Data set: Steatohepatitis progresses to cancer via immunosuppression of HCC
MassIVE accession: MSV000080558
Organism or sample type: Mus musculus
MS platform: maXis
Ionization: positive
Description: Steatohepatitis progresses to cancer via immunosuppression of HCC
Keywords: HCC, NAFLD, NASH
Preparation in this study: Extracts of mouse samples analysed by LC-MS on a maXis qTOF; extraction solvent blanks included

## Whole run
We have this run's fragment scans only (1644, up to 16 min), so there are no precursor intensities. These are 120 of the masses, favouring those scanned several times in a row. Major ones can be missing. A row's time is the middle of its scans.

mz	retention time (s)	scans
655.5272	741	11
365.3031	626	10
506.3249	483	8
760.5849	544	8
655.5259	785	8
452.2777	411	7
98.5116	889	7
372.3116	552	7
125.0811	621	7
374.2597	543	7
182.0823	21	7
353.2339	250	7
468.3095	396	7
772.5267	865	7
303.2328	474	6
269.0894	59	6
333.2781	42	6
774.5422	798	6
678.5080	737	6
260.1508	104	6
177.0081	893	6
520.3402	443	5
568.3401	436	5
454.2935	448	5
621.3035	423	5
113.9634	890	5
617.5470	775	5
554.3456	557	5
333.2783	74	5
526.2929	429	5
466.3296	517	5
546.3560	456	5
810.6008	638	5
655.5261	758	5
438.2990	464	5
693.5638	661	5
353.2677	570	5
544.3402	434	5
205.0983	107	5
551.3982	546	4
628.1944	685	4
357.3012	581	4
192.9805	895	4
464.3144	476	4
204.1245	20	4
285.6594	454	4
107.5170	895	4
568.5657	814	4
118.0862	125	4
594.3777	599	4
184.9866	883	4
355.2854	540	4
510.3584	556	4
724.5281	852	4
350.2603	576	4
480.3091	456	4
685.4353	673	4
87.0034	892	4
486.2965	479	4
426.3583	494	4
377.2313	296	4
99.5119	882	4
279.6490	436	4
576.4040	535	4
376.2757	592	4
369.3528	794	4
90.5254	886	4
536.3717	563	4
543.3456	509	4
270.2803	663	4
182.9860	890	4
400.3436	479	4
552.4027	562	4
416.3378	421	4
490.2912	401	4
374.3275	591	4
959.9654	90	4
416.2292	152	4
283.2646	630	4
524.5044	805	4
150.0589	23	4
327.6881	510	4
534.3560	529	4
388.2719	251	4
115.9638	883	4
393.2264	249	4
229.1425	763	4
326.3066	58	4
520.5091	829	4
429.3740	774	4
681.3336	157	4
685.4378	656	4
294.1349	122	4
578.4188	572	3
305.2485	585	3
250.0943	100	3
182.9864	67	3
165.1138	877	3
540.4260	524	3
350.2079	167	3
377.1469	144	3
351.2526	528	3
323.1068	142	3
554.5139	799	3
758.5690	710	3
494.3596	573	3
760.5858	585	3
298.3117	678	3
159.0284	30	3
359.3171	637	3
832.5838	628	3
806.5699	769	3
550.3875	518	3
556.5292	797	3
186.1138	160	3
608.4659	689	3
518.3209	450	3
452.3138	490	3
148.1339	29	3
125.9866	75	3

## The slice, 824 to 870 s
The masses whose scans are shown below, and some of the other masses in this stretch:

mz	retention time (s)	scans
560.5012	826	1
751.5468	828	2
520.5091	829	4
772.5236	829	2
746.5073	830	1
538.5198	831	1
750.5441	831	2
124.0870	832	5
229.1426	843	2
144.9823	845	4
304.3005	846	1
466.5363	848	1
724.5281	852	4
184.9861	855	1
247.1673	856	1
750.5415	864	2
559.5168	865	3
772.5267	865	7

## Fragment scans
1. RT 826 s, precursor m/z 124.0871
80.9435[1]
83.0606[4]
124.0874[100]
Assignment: Ion formula C6H10N3+; adduct and structure open. A better scan would help confirm this. Confidence 0.98.
Assigned peaks: 124.0874 = C6H10N3+ (precursor); 83.0606 = C4H7N2+ (C2H3N lost)

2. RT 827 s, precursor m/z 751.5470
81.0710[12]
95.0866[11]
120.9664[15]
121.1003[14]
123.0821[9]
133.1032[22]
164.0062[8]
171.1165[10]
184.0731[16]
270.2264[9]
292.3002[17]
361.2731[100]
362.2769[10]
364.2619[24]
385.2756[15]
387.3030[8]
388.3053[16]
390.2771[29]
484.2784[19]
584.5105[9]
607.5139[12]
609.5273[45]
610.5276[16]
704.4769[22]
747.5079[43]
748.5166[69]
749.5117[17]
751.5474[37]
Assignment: Small ions: 95.0866 C7H11+, 81.0710 C6H9+. Formula: undetermined. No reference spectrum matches.

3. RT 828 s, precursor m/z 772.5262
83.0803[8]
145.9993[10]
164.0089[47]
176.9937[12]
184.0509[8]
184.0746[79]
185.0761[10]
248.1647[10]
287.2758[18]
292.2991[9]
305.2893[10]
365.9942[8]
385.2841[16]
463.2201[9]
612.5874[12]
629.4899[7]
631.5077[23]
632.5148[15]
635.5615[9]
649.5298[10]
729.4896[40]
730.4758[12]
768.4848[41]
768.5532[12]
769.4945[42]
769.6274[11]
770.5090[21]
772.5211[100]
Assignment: Ion formula probably C43H76NNaO7P+. Another ion of the same compound would help confirm this. Confidence 0.78.
Assigned peaks: 772.5211 = C43H76NNaO7P+ (precursor); 730.4758 = C40H70NNaO7P+ (C3H6 lost); 612.5874 = C42H76O2+•; 463.2201 = C23H37NaO6P+; 385.2841 = C20H43NaO3P+; 287.2758 = C21H35+; 248.1647 = C15H22NO2+; 176.9937 = C3H7NaO5P+; 164.0089 = C2H8NNaO4P+

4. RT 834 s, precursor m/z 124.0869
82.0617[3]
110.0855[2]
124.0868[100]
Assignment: Ion formula C6H10N3+; adduct and structure open. A better scan would help confirm this.

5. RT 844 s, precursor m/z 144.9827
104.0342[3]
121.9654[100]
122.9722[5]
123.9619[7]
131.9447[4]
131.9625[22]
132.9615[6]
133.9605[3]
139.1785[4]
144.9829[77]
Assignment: Likely inorganic or metal-containing ion. Confidence 0.80.

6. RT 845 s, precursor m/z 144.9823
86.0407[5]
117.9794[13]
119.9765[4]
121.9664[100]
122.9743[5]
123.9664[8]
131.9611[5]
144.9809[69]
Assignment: Likely inorganic or metal-containing ion. Confidence 0.80.

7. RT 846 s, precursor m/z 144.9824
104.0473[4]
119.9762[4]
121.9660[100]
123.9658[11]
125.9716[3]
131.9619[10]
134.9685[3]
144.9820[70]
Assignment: Likely inorganic or metal-containing ion. Confidence 0.80.

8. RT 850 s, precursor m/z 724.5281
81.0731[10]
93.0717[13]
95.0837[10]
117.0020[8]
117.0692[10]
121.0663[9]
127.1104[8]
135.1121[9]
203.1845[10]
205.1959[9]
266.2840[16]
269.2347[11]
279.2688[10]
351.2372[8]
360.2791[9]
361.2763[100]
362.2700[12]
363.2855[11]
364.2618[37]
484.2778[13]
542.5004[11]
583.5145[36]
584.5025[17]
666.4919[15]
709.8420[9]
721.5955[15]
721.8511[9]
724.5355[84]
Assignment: Small ions: 135.1121 C5H15N2O2+. Formula: undetermined. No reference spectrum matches.

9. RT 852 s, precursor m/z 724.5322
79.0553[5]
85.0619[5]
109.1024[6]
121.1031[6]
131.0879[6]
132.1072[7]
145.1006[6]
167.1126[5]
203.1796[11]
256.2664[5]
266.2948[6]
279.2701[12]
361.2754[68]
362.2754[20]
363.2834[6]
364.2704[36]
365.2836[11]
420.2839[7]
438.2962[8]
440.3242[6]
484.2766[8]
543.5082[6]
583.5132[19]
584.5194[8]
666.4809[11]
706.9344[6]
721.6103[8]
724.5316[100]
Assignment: Ion formula probably C41H75NO7P+. Confidence 0.58. Class: Glycerophospholipids.
Assigned peaks: 724.5316 = C41H75NO7P+ (precursor); 583.5132 = C39H67O3+; 438.2962 = C21H45NO6P+; 361.2754 = C23H37O3+; 279.2701 = C19H35O+; 203.1796 = C15H23+; 145.1006 = C11H13+; 109.1024 = C8H13+; 79.0553 = C6H7+

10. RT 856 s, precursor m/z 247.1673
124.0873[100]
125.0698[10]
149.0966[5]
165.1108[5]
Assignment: Ion formula probably C12H19N6+. A better scan would help confirm this. Confidence 0.84.
Assigned peaks: 124.0873 = C6H10N3+

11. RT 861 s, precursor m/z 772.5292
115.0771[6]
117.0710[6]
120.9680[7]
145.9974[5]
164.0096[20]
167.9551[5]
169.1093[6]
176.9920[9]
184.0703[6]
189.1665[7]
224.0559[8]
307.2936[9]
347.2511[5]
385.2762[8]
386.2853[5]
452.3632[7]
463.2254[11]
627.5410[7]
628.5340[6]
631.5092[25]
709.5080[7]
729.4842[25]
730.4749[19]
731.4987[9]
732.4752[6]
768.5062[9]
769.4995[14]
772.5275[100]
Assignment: Ion formula probably C43H76NNaO7P+. A better scan would help confirm this. Confidence 0.65.
Assigned peaks: 772.5275 = C43H76NNaO7P+ (precursor); 729.4842 = C41H71NaO7P+ (C2H5N lost); 628.5340 = C40H70NO4+; 385.2762 = C25H37O3+; 176.9920 = C3H7NaO5P+; 164.0096 = C2H8NNaO4P+; 145.9974 = C2H6NNaO3P+; 120.9680 = C2H2O4P+; 117.0710 = C9H9+

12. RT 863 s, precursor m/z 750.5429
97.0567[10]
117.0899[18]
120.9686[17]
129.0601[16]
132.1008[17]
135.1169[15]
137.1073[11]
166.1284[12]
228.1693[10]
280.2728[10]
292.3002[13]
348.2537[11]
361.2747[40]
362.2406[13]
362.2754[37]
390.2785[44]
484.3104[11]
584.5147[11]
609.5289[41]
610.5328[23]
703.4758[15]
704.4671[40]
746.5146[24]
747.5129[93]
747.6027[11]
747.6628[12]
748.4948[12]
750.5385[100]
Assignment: Small ions: 137.1073 C8H13N2+, 135.1169 C10H15+. Formula: undetermined. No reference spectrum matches.

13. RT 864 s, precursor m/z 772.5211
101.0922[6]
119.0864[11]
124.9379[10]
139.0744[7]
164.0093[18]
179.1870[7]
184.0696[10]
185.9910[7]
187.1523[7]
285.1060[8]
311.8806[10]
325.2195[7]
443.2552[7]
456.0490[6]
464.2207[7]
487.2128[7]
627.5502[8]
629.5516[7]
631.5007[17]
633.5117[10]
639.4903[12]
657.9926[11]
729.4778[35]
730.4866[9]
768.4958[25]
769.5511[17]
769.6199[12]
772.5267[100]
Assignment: Ion formula probably C43H76NNaO7P+. A better scan would help confirm this.

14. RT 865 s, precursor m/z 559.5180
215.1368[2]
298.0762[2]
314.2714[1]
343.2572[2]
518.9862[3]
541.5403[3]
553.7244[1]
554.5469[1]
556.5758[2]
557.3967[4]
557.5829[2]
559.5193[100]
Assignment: Ion formula C34H68N2NaO2+; adduct and structure open. Another ion of the same compound would help confirm this.

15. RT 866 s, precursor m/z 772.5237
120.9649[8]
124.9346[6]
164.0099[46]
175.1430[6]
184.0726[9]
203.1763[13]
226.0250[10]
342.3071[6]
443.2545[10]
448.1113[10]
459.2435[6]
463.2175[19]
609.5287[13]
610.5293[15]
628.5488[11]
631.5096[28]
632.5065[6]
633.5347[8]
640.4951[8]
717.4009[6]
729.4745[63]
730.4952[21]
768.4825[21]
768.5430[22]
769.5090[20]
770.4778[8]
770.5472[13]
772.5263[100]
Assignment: Ion formula probably C43H76NNaO7P+. Confidence 0.58.
Assigned peaks: 772.5263 = C43H76NNaO7P+ (precursor); 730.4952 = C41H72NaO7P+•; 729.4745 = C40H69NNaO7P+•; 609.5287 = C41H69O3+; 226.0250 = C7H10NNaO4P+

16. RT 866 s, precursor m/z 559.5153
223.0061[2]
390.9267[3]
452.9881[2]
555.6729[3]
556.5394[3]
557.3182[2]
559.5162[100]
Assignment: Ion formula probably C34H68N2NaO2+. Another ion of the same compound would help confirm this.

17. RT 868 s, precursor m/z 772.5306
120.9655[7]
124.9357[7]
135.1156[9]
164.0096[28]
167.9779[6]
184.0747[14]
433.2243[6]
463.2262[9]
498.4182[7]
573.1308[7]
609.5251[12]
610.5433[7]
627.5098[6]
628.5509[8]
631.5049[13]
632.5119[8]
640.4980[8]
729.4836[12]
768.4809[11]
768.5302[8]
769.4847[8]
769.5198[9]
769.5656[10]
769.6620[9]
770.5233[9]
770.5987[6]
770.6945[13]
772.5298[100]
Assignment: Ion formula probably C43H76NNaO7P+. A better scan would help confirm this.

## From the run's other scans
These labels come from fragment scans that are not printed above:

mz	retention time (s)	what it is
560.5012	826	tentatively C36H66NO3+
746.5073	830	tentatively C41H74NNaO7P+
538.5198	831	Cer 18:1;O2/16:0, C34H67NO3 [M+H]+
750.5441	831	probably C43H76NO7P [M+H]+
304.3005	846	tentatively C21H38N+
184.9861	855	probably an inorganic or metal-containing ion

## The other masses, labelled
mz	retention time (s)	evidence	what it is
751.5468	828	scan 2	unlabelled
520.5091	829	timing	probably [M+H-H2O]+ of the molecule that gives 538.5198 (Cer 18:1;O2/16:0)
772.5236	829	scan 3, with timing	probably [M+Na]+ of the molecule that gives 750.5441 (C43H76NO7P)
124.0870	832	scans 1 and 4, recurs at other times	probably C6H10N3+ (perhaps background, or a peak's tail)
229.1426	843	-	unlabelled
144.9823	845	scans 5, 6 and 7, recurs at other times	probably an inorganic or metal-containing ion (perhaps background, or a peak's tail)
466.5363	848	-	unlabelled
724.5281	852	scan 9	tentatively C41H75NO7P+
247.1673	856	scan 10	tentatively C12H19N6+
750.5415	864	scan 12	unlabelled
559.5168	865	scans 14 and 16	probably C34H68N2NaO2+
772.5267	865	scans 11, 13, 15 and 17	tentatively C43H76NNaO7P+

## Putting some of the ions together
- At 831 s, 2 masses probably come from one molecule, Cer 18:1;O2/16:0 (C34H67NO3): 538.5198 [M+H]+ and 520.5091 [M+H-H2O]+.
- At 831 s, 2 masses probably come from one molecule, C43H76NO7P: 750.5441 [M+H]+ and 772.5236 [M+Na]+.